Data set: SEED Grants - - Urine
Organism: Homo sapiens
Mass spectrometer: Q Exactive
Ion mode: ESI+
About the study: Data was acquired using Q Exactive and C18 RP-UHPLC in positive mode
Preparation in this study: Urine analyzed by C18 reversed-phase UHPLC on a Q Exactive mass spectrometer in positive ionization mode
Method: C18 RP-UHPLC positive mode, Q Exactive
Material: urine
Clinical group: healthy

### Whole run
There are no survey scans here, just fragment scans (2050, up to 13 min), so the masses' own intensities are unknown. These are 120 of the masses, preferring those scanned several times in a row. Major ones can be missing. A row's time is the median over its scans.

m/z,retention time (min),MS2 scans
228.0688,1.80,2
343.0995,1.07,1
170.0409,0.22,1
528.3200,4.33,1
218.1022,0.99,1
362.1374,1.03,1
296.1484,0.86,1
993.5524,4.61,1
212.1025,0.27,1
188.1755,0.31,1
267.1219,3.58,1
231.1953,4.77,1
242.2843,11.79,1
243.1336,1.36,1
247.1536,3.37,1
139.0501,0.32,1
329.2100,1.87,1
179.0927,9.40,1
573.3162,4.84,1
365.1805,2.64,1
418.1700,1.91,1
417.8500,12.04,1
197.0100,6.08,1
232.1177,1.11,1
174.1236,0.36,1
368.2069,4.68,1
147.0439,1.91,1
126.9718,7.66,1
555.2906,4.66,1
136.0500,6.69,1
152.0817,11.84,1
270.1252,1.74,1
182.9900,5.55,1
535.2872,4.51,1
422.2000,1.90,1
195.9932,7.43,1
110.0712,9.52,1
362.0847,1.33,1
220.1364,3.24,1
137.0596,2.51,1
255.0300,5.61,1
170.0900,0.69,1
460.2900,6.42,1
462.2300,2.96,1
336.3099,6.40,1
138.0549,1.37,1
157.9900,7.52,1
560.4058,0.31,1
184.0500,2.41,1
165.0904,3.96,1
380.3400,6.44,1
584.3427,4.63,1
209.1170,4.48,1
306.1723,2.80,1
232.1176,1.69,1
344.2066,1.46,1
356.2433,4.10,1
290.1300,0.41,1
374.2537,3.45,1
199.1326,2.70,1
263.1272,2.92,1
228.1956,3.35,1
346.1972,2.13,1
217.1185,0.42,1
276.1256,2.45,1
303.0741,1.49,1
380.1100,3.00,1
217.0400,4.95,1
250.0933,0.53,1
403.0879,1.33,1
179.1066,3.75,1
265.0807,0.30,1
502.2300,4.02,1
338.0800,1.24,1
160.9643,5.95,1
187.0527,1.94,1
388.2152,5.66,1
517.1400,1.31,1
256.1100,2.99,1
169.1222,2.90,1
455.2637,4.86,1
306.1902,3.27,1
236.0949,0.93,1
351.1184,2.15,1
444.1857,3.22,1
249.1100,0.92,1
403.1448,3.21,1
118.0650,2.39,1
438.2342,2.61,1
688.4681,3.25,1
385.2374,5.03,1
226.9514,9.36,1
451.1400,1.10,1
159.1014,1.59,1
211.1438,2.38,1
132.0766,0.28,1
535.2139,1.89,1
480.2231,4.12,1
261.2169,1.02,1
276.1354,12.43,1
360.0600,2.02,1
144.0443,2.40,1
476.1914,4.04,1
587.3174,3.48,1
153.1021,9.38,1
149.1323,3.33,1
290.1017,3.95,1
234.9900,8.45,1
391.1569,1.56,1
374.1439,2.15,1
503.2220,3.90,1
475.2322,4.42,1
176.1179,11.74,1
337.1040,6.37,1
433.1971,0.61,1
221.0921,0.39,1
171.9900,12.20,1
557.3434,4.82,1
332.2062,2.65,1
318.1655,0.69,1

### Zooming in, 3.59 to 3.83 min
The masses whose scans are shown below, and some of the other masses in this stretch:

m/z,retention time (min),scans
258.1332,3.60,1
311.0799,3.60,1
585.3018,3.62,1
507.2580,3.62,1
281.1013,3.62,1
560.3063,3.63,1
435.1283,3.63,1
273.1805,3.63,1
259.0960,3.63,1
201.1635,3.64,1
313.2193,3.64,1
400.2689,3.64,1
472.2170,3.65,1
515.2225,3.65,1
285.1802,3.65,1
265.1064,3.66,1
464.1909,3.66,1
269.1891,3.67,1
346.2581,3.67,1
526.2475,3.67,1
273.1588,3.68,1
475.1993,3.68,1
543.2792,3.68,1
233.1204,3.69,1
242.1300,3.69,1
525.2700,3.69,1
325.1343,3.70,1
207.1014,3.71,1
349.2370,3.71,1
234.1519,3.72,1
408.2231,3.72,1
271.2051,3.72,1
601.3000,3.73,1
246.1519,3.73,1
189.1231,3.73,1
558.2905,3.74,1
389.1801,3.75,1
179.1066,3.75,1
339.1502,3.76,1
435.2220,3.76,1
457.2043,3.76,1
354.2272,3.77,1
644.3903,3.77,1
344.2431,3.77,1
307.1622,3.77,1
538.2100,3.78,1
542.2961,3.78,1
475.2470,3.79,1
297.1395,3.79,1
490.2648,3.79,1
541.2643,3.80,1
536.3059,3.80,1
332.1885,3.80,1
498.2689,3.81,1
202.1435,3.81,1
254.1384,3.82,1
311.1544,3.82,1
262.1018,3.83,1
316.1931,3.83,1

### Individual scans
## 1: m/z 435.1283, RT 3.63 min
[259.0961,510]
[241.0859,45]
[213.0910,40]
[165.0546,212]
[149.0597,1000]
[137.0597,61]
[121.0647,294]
Likely formula C21H22O10 ([M+H]+, ion C21H23O10+). Estimated probability 0.96.
Fragment ions:
  121.0647 C8H9O+
  137.0597 C8H9O2+
  149.0597 C9H9O2+
  165.0546 C9H9O3+
  213.0910 C14H13O2+
  241.0859 C15H13O3+
  259.0961 C15H15O4+
Candidates for C21H22O10 [M+H]+, with the chance of each:
  23% CC(C(=O)c1ccc(OC2OC(C(=O)O)C(O)C(O)C2O)cc1O)c1ccc(O)cc1
  77% other

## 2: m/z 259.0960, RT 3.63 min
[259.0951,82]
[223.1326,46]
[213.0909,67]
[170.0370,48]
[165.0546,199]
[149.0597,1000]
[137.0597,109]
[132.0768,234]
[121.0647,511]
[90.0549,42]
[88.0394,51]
Ion formula C15H15O4+; adduct and structure open. Estimated probability 1.00.
Fragment ions:
  121.0647 C8H9O+
  137.0597 C8H9O2+
  149.0597 C9H9O2+
  165.0546 C9H9O3+
  213.0909 C14H13O2+
  259.0951 precursor

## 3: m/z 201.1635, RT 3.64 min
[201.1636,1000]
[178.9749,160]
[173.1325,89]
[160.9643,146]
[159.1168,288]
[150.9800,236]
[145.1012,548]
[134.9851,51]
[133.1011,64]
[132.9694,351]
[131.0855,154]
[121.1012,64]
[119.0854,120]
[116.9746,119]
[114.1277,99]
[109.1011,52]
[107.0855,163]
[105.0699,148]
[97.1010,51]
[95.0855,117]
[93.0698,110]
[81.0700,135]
Ion formula C15H21+; adduct and structure open. Estimated probability 0.98.
Fragment ions:
  81.0700 C6H9+
  93.0698 C7H9+
  95.0855 C7H11+
  97.1010 C7H13+
  105.0699 C8H9+
  107.0855 C8H11+
  109.1011 C8H13+
  119.0854 C9H11+
  121.1012 C9H13+
  131.0855 C10H11+
  133.1011 C10H13+
  145.1012 C11H13+
  159.1168 C12H15+
  173.1325 C13H17+
  201.1636 precursor

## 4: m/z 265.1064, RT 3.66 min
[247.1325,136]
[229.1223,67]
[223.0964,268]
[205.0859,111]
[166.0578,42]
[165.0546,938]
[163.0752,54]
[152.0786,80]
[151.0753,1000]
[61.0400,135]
Likely formula C14H16O5 ([M+H]+, ion C14H17O5+). Estimated probability 0.72.
Fragment ions:
  151.0753 C9H11O2+
  163.0752 C10H11O2+
  165.0546 C9H9O3+
  205.0859 C12H13O3+
  223.0964 C12H15O4+

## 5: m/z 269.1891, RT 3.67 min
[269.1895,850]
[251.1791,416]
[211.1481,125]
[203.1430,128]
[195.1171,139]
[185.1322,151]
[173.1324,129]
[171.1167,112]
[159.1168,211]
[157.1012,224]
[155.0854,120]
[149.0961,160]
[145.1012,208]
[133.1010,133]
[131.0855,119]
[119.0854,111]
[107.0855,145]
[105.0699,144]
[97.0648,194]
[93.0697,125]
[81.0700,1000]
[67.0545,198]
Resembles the [M+H-H2O]+ spectrum of Dehydroepiandrosterone (CC12CCC3C(CC=C4CC(O)CCC43C)C1CCC2=O, m/z 271.2056); the precursor differs by -H2. That gives C19H25O+. The scaffold is a hypothesis.
Fragment ions:
  67.0545 C5H7+
  81.0700 C6H9+
  93.0697 C7H9+
  97.0648 C6H9O+
  105.0699 C8H9+
  107.0855 C8H11+
  119.0854 C9H11+
  131.0855 C10H11+
  133.1010 C10H13+
  145.1012 C11H13+
  155.0854 C12H11+
  157.1012 C12H13+
  159.1168 C12H15+
  171.1167 C13H15+
  173.1324 C13H17+
  185.1322 C14H17+
  195.1171 C15H15+
  211.1481 C16H19+
  251.1791 C19H23+
  269.1895 precursor

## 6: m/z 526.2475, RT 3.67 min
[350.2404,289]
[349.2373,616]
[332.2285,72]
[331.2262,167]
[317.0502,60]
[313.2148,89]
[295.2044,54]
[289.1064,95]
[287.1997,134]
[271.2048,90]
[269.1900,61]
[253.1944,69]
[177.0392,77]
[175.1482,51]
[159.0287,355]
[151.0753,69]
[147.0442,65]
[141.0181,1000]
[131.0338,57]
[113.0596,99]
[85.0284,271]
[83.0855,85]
Likely formula C22H36O13 ([M+NH4]+, ion C22H40NO13+). A better scan would help confirm this. Estimated probability 0.86.
Fragment ions:
  83.0855 C6H11+
  85.0284 C4H5O2+
  113.0596 C6H9O2+
  131.0338 C5H7O4+
  141.0181 C6H5O4+
  147.0442 C9H7O2+
  151.0753 C9H11O2+
  159.0287 C6H7O5+
  175.1482 C13H19+
  177.0392 C6H9O6+
  253.1944 C19H25+
  269.1900 C19H25O+
  271.2048 C19H27O+
  287.1997 C19H27O2+
  289.1064 C16H17O5+
  295.2044 C21H27O+
  313.2148 C21H29O2+
  331.2262 C21H31O3+
  349.2373 C21H33O4+

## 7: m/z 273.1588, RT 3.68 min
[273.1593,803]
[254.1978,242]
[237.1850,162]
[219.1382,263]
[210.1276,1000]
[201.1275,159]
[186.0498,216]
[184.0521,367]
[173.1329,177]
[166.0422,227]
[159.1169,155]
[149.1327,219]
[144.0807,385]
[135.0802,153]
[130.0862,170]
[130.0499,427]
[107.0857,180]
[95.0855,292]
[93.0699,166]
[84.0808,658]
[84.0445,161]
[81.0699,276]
Likely formula C16H20N2O2 ([M+H]+, ion C16H21N2O2+). A better scan would help confirm this. Estimated probability 0.83.
Fragment ions:
  81.0699 C6H9+
  84.0445 C4H6NO+
  84.0808 C5H10N+
  93.0699 C7H9+
  95.0855 C7H11+
  107.0857 C8H11+
  130.0862 C6H12NO2+
  135.0802 C9H11O+
  144.0807 C10H10N+
  149.1327 C11H17+
  159.1169 C12H15+
  173.1329 C13H17+
  184.0521 C12H8O2+•
  201.1275 C14H17O+
  210.1276 C15H16N+
  219.1382 C14H19O2+
  273.1593 precursor

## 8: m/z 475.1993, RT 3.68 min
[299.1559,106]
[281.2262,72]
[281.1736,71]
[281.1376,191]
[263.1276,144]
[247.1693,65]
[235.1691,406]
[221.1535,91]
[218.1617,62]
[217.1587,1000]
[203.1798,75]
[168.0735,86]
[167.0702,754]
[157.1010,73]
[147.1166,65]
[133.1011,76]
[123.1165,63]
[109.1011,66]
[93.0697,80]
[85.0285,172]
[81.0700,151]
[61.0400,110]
Low-mass fragments fit 157.1010 C12H13+, 147.1166 C11H15+, 133.1011 C10H13+, 123.1165 C9H15+, 109.1011 C8H13+, 93.0697 C7H9+, 85.0285 C4H5O2+, 81.0700 C6H9+. No formula scored well. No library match.

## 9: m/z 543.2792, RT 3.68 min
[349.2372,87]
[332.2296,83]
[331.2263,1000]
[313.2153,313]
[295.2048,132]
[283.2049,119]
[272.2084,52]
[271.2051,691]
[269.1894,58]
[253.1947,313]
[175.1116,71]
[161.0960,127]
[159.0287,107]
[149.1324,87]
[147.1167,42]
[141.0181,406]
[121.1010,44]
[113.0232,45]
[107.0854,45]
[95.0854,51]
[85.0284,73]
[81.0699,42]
Likely formula C27H42O11 ([M+H]+, ion C27H43O11+). Estimated probability 0.91.
Fragment ions:
  81.0699 C6H9+
  85.0284 C4H5O2+
  95.0854 C7H11+
  107.0854 C8H11+
  113.0232 C5H5O3+
  121.1010 C9H13+
  141.0181 C6H5O4+
  147.1167 C11H15+
  149.1324 C11H17+
  159.0287 C6H7O5+
  161.0960 C11H13O+
  175.1116 C12H15O+
  253.1947 C19H25+
  269.1894 C19H25O+
  271.2051 C19H27O+
  283.2049 C20H27O+
  295.2048 C21H27O+
  313.2153 C21H29O2+
  331.2263 C21H31O3+
  349.2372 C21H33O4+
Candidates for C27H42O11 [M+H]+, with the chance of each:
  23% CC12CCC(OC3OC(C(=O)O)C(O)C(O)C3O)CC1CCC1C2C(=O)CC2(C)C1CCC2(O)C(O)CO
  13% Cortolone-3-glucuronide, CC12CC(OC3OC(C(=O)O)C(O)C(O)C3O)CCC1CCC1C2C(=O)CC2(C)C1CCC2(O)C(O)CO
  5% CC12CCC(O)CC1CCC1C2C(O)CC2(C)C1CCC2(O)C(=O)COC1OC(C(=O)O)C(O)C(O)C1O
  59% other

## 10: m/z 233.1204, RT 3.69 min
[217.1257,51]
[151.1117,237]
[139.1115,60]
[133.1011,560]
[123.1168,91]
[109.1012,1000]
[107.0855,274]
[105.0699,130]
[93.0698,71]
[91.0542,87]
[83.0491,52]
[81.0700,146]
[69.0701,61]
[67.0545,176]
Formula candidates: C11H21O3S+ 0.72. Assuming C11H21O3S+: fragment formulas: 151.1117 C10H15O+, 139.1115 C9H15O+, 133.1011 C10H13+, 123.1168 C9H15+, 109.1012 C8H13+, 107.0855 C8H11+, 105.0699 C8H9+, 93.0698 C7H9+, 91.0542 C7H7+, 83.0491 C5H7O+, 81.0700 C6H9+, 69.0701 C5H9+, 67.0545 C5H7+. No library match.

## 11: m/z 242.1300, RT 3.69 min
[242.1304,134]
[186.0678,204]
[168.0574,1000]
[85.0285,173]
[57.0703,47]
Best structure, with high confidence: threo-Dihydrobupropion, CC(NC(C)(C)C)C(O)c1cccc(Cl)c1 (C13H20ClNO, [M+H]+). Estimated probability 0.91. Class: Benzene and substituted derivatives.
Fragment ions:
  57.0703 C4H9+ (piece *C(C)(C)C)
  168.0574 C9H11ClN+
  186.0678 C9H13ClNO+ (piece *NC(C)C(O)c1cccc(Cl)c1)
  242.1304 precursor
Candidates for C13H20ClNO [M+H]+, with the chance of each:
  91% threo-Dihydrobupropion, CC(NC(C)(C)C)C(O)c1cccc(Cl)c1
  9% other

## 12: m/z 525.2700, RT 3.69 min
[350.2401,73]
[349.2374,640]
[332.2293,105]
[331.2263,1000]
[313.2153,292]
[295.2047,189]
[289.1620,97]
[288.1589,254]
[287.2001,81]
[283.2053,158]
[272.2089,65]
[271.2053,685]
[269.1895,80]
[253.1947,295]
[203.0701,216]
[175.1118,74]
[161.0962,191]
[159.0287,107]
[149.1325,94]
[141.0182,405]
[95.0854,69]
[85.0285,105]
Appears at about the same time as scan 9, and together they fit one molecule, C27H42O11, as [M+H]+ there and [M+H-H2O]+ here. Without that clue: Tentatively CC12CC(=O)C3C(CCC4CC(O)CCC43C)C1CCC2C(=O)COC1OC(C(=O)O)C(O)C(O)C1O or a related isomer (C27H40O10, [M+H]+). Estimated probability 0.50. Class: Steroids and steroid derivatives.
Fragment ions:
  85.0285 C4H5O2+
  95.0854 C7H11+
  141.0182 C6H5O4+
  149.1325 C11H17+
  159.0287 C6H7O5+
  161.0962 C11H13O+
  175.1118 C12H15O+
  203.0701 C12H11O3+
  253.1947 C19H25+
  269.1895 C19H25O+
  271.2053 C19H27O+
  283.2053 C20H27O+
  287.2001 C19H27O2+
  295.2047 C21H27O+
  313.2153 C21H29O2+
  331.2263 C21H31O3+
  349.2374 C21H33O4+
Candidates for C27H40O10 [M+H]+, with the chance of each:
  28% CC12CC(=O)C3C(CCC4CC(O)CCC43C)C1CCC2C(=O)COC1OC(C(=O)O)C(O)C(O)C1O
  72% other

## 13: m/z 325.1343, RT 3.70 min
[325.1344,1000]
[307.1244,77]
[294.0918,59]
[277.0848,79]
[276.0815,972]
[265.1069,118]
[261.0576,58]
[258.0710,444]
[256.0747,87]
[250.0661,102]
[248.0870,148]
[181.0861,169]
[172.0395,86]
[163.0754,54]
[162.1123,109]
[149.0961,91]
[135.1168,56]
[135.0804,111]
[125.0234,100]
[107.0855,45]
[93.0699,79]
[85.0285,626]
Tentative composition C19H18FN2O2+. Estimated probability 0.69. Class: Benzene and substituted derivatives.
Fragment ions:
  85.0285 C4H5O2+
  93.0699 C7H9+
  107.0855 C8H11+
  135.0804 C9H11O+
  149.0961 C10H13O+
  163.0754 C10H11O2+
  172.0395 C10H6NO2+
  248.0870 C17H11FN+
  250.0661 C16H9FNO+
  258.0710 C18H9FN+
  276.0815 C18H11FNO+
  294.0918 C18H13FNO2+
  307.1244 C19H16FN2O+
  325.1344 precursor

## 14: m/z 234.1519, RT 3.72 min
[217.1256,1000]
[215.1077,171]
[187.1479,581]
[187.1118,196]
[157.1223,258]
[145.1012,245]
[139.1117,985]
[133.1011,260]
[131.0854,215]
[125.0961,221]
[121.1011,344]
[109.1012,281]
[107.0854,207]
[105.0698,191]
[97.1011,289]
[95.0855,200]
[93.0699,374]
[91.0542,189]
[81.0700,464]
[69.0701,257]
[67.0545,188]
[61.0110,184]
Tentative composition C11H24NO2S+. Estimated probability 0.56.
Fragment ions:
  61.0110 C2H5S+
  67.0545 C5H7+
  69.0701 C5H9+
  81.0700 C6H9+
  91.0542 C7H7+
  93.0699 C7H9+
  95.0855 C7H11+
  97.1011 C7H13+
  105.0698 C8H9+
  107.0854 C8H11+
  109.1012 C8H13+
  121.1011 C9H13+
  125.0961 C8H13O+
  133.1011 C10H13+
  139.1117 C9H15O+
  157.1223 C9H17O2+
  217.1256 C11H21O2S+

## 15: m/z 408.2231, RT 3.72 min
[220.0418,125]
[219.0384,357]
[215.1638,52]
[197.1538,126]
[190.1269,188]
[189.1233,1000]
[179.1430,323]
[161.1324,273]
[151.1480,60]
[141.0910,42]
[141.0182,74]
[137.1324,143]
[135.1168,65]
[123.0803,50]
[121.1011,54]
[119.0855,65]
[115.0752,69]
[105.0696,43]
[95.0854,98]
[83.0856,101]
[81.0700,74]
Ion formula C18H34NO9+; adduct and structure open. A better scan would help confirm this.

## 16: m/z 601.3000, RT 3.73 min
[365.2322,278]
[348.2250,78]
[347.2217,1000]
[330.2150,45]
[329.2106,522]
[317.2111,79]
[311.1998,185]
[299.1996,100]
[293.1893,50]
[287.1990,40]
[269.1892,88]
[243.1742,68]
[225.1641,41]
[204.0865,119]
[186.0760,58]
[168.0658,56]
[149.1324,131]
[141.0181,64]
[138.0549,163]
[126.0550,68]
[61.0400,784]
Low-mass fragments fit 168.0658 C8H10NO3+, 149.1324 C11H17+, 138.0549 C7H8NO2+, 126.0550 C6H8NO2+. No formula scored well. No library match.

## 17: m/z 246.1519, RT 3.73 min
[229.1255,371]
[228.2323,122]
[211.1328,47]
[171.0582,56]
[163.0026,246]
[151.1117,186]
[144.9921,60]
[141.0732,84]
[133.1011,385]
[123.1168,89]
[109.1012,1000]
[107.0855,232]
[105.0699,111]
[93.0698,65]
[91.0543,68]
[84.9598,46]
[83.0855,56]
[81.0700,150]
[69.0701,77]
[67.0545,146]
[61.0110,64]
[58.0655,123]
Likely formula C12H20O2S ([M+NH4]+, ion C12H24NO2S+). Estimated probability 0.77.
Fragment ions:
  61.0110 C2H5S+
  67.0545 C5H7+
  69.0701 C5H9+
  81.0700 C6H9+
  83.0855 C6H11+
  91.0543 C7H7+
  93.0698 C7H9+
  105.0699 C8H9+
  107.0855 C8H11+
  109.1012 C8H13+
  123.1168 C9H15+
  133.1011 C10H13+
  141.0732 C8H13S+
  151.1117 C10H15O+
  229.1255 C12H21O2S+

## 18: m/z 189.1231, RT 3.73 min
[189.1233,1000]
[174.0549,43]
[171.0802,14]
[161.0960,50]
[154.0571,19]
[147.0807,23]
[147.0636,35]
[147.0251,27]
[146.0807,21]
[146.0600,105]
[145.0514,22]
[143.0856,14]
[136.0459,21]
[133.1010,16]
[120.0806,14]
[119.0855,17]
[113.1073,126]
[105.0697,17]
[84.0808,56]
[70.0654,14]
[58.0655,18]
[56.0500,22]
Likely formula C8H16N2O3 ([M+H]+, ion C8H17N2O3+).

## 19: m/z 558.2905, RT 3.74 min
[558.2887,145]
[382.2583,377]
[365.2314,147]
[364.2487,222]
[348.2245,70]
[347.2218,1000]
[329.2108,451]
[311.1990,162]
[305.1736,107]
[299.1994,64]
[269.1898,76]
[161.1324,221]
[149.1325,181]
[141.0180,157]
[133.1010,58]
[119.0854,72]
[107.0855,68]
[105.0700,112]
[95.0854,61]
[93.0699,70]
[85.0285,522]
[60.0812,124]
Tentative composition C27H44NO11+. Estimated probability 0.89.
Fragment ions:
  85.0285 C4H5O2+
  93.0699 C7H9+
  95.0854 C7H11+
  105.0700 C8H9+
  107.0855 C8H11+
  119.0854 C9H11+
  133.1010 C10H13+
  141.0180 C6H5O4+
  149.1325 C11H17+
  161.1324 C12H17+
  269.1898 C19H25O+
  299.1994 C20H27O2+
  305.1736 C18H25O4+
  329.2108 C21H29O3+
  347.2218 C21H31O4+
  364.2487 C21H34NO4+
  365.2314 C21H33O5+
  382.2583 C21H36NO5+
  558.2887 precursor

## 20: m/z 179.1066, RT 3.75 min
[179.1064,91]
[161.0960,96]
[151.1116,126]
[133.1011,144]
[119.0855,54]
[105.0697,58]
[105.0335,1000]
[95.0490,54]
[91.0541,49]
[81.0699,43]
Ion formula C11H15O2+; adduct and structure open. Estimated probability 1.00.
Fragment ions:
  81.0699 C6H9+
  91.0541 C7H7+
  95.0490 C6H7O+
  105.0335 C7H5O+
  105.0697 C8H9+
  119.0855 C9H11+
  133.1011 C10H13+
  151.1116 C10H15O+
  161.0960 C11H13O+
  179.1064 precursor

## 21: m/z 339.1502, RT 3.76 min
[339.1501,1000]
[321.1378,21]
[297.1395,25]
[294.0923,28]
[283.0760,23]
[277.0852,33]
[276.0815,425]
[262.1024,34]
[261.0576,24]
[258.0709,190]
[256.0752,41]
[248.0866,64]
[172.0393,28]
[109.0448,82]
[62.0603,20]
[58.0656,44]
[M+H]+ of C20H19FN2O2; best candidate, uncertain: CN(C)CCCC1(c2ccc(F)cc2)OC(=O)c2cc(C#N)ccc21. Estimated probability 0.51.
Fragment ions:
  58.0656 C3H8N+
  62.0603 C2H8NO+
  109.0448 C7H6F+
  172.0393 C10H6NO2+
  248.0866 C17H11FN+
  258.0709 C18H9FN+
  262.1024 C18H13FN+
  276.0815 C18H11FNO+
  294.0923 C18H13FNO2+
  297.1395 C18H18FN2O+
  339.1501 precursor
Candidates for C20H19FN2O2 [M+H]+, with the chance of each:
  51% CN(C)CCCC1(c2ccc(F)cc2)OC(=O)c2cc(C#N)ccc21
  49% other

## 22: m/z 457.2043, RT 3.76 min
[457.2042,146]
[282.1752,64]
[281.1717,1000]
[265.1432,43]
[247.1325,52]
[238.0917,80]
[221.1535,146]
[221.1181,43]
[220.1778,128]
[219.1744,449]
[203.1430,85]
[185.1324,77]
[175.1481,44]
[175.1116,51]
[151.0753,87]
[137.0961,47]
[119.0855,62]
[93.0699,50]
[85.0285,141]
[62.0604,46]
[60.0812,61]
Tentative composition C20H34NaO10+. Another ion of the same compound would help confirm this. Estimated probability 0.76.
Fragment ions:
  85.0285 C4H5O2+
  93.0699 C7H9+
  119.0855 C9H11+
  137.0961 C9H13O+
  151.0753 C9H11O2+
  175.1116 C12H15O+
  175.1481 C13H19+
  185.1324 C14H17+
  203.1430 C14H19O+
  219.1744 C15H23O+
  221.1181 C13H17O3+
  221.1535 C14H21O2+
  247.1325 C15H19O3+
  265.1432 C15H21O4+
  281.1717 C14H26NaO4+
  457.2042 precursor

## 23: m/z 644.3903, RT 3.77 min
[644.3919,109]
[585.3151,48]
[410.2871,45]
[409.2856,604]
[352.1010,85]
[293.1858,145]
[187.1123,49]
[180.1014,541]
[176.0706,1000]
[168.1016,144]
Formula candidates: C35H54N3O8+ 0.19. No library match.

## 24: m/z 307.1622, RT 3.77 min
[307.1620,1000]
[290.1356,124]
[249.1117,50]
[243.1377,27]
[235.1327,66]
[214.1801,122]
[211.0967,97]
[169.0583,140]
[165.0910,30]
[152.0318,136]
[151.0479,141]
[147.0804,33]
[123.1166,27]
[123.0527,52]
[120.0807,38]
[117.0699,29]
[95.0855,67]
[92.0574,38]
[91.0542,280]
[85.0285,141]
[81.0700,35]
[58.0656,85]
Likely formula C14H24N2O4 ([M+Na]+, ion C14H24N2NaO4+). Estimated probability 0.92. Class: Carboxylic acids and derivatives. A better scan would help confirm this.
Fragment ions:
  58.0656 C3H8N+
  81.0700 C6H9+
  85.0285 C4H5O2+
  91.0542 C7H7+
  95.0855 C7H11+
  117.0699 C9H9+
  120.0807 C8H10N+
  123.0527 C4H8N2NaO+
  123.1166 C9H15+
  147.0804 C10H11O+
  151.0479 C5H8N2NaO2+
  152.0318 C5H7NNaO3+
  165.0910 C10H13O2+
  169.0583 C5H10N2NaO3+
  211.0967 C11H15O4+
  214.1801 C12H24NO2+
  235.1327 C14H19O3+
  290.1356 C14H21NNaO4+
  307.1620 precursor

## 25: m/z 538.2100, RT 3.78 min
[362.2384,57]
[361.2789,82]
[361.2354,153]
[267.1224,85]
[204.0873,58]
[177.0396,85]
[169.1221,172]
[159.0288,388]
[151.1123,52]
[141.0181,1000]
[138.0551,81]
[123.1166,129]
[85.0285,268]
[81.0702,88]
Likely formula C22H32O14 ([M+NH4]+, ion C22H36NO14+). Estimated probability 0.96.
Fragment ions:
  81.0702 C6H9+
  85.0285 C4H5O2+
  123.1166 C9H15+
  141.0181 C6H5O4+
  151.1123 C10H15O+
  159.0288 C6H7O5+
  169.1221 C10H17O2+
  177.0396 C6H9O6+
  204.0873 C8H14NO5+
  267.1224 C14H19O5+

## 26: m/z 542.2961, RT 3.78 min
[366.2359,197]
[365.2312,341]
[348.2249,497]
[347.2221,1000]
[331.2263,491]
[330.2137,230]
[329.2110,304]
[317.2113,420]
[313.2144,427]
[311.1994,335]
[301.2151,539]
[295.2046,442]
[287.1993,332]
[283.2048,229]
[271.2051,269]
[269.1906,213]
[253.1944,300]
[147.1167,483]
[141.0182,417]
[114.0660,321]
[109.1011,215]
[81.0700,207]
Tentative composition C27H44NO10+. Another ion of the same compound would help confirm this. Estimated probability 0.56.
Fragment ions:
  81.0700 C6H9+
  109.1011 C8H13+
  141.0182 C6H5O4+
  147.1167 C11H15+
  253.1944 C19H25+
  269.1906 C19H25O+
  271.2051 C19H27O+
  283.2048 C20H27O+
  287.1993 C19H27O2+
  295.2046 C21H27O+
  301.2151 C20H29O2+
  317.2113 C20H29O3+
  329.2110 C21H29O3+
  331.2263 C21H31O3+
  347.2221 C21H31O4+
  365.2312 C21H33O5+

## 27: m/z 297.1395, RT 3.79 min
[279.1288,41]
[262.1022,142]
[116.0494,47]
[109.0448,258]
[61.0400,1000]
Formula C18H17FN2O ([M+H]+), rings plus double bonds: 11. No structure assigned.
Fragment ions:
  109.0448 C7H6F+
  116.0494 C8H6N+
  262.1022 C18H13FN+
  279.1288 C18H16FN2+

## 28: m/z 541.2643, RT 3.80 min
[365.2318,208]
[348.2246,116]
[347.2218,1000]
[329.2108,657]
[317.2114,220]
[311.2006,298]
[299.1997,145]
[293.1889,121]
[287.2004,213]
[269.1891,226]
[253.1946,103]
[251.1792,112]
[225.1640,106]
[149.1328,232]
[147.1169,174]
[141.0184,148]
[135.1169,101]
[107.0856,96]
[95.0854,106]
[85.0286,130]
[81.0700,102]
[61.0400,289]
Tentatively CC12CCC(OC3OC(C(=O)O)C(O)C(O)C3O)CC1CCC1C2C(=O)CC2(C)C1CCC2(O)C(=O)CO or a related isomer (C27H40O11, [M+H]+). Estimated probability 0.52.
Fragment ions:
  81.0700 C6H9+
  85.0286 C4H5O2+
  95.0854 C7H11+
  107.0856 C8H11+
  135.1169 C10H15+
  141.0184 C6H5O4+
  147.1169 C11H15+
  149.1328 C11H17+
  225.1640 C17H21+
  251.1792 C19H23+
  253.1946 C19H25+
  269.1891 C19H25O+
  287.2004 C19H27O2+
  293.1889 C21H25O+
  299.1997 C20H27O2+
  311.2006 C21H27O2+
  317.2114 C20H29O3+
  329.2108 C21H29O3+
  347.2218 C21H31O4+
  365.2318 C21H33O5+
Candidates for C27H40O11 [M+H]+, with the chance of each:
  33% CC12CCC(OC3OC(C(=O)O)C(O)C(O)C3O)CC1CCC1C2C(=O)CC2(C)C1CCC2(O)C(=O)CO
  23% CC12CCC(O)CC1CCC1C2C(=O)CC2(C)C1CCC2(O)C(=O)COC1OC(C(=O)O)C(O)C(O)C1O
  44% other

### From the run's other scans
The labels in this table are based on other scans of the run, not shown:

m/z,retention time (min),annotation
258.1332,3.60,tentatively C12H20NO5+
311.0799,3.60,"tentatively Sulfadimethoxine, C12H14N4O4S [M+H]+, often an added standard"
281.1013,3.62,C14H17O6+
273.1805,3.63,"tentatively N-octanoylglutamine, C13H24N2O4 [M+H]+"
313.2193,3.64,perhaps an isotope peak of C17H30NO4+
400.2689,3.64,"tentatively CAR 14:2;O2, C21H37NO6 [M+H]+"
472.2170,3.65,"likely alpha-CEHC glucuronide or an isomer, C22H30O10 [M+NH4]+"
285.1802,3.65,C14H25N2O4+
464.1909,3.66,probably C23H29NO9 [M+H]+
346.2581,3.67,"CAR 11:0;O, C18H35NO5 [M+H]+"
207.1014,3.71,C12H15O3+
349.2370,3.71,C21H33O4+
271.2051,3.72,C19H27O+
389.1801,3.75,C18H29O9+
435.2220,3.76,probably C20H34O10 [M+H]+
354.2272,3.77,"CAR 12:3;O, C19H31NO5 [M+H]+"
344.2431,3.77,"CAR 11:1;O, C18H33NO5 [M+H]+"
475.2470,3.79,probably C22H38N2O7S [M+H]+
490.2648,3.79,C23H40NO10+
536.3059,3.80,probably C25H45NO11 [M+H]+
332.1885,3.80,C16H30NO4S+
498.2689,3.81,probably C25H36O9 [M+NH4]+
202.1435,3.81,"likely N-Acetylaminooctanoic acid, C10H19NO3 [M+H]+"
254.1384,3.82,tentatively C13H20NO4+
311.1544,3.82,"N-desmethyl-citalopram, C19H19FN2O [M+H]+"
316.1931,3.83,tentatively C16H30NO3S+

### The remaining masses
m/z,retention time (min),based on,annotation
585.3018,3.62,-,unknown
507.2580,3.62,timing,probably [M+H-H2O]+ of the molecule that gives 525.2700 (C27H40O10)
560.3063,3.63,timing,probably [M+NH4]+ of the molecule that gives 543.2792 (C27H42O11)
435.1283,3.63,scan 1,probably C21H22O10 [M+H]+
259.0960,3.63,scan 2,C15H15O4+
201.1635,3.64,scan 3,C15H21+
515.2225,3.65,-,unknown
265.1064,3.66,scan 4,probably C14H16O5 [M+H]+
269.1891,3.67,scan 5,C19H25O+
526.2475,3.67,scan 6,probably C22H36O13 [M+NH4]+
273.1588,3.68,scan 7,probably C16H20N2O2 [M+H]+
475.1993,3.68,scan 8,unknown
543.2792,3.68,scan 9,probably C27H42O11 [M+H]+
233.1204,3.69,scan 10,unknown
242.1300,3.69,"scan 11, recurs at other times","threo-Dihydrobupropion, C13H20ClNO [M+H]+ (perhaps background, or a peak's tail)"
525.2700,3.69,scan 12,"tentatively CC12CC(=O)C3C(CCC4CC(O)CCC43C)C1CCC2C(=O)COC1OC(C(=O)O)C(O)C(O)C1O or an isomer, C27H40O10 [M+H]+"
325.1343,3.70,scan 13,tentatively C19H18FN2O2+
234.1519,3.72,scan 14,tentatively C11H24NO2S+
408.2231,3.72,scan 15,probably C18H34NO9+
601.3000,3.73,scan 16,unknown
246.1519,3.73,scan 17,probably C12H20O2S [M+NH4]+
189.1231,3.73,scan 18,probably C8H16N2O3 [M+H]+
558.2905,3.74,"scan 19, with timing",probably [M+NH4]+ of the molecule that gives 541.2643 (C27H40O11)
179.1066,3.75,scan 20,C11H15O2+
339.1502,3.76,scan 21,"tentatively CN(C)CCCC1(c2ccc(F)cc2)OC(=O)c2cc(C#N)ccc21, C20H19FN2O2 [M+H]+"
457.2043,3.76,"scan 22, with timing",probably [M+Na]+ of the molecule that gives 435.2220 (C20H34O10)
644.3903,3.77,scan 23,unknown
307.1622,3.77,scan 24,probably C14H24N2O4 [M+Na]+
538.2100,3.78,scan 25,probably C22H32O14 [M+NH4]+
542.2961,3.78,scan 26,tentatively C27H44NO10+
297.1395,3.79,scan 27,probably C18H17FN2O [M+H]+
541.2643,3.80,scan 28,"tentatively CC12CCC(OC3OC(C(=O)O)C(O)C(O)C3O)CC1CCC1C2C(=O)CC2(C)C1CCC2(O)C(=O)CO or an isomer, C27H40O11 [M+H]+"
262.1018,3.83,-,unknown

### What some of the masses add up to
- At 3.68 min, 2 masses probably come from one molecule, C27H42O11: 543.2792 [M+H]+ and 560.3063 [M+NH4]+.
- At 3.69 min, 2 masses probably come from one molecule, tentatively CC12CC(=O)C3C(CCC4CC(O)CCC43C)C1CCC2C(=O)COC1OC(C(=O)O)C(O)C(O)C1O or an isomer (C27H40O10): 525.2700 [M+H]+ and 507.2580 [M+H-H2O]+.
- At 3.76 min, 2 masses probably come from one molecule, C20H34O10: 435.2220 [M+H]+ and 457.2043 [M+Na]+.
- At 3.80 min, 2 masses probably come from one molecule, tentatively CC12CCC(OC3OC(C(=O)O)C(O)C(O)C3O)CC1CCC1C2C(=O)CC2(C)C1CCC2(O)C(=O)CO or an isomer (C27H40O11): 541.2643 [M+H]+ and 558.2905 [M+NH4]+.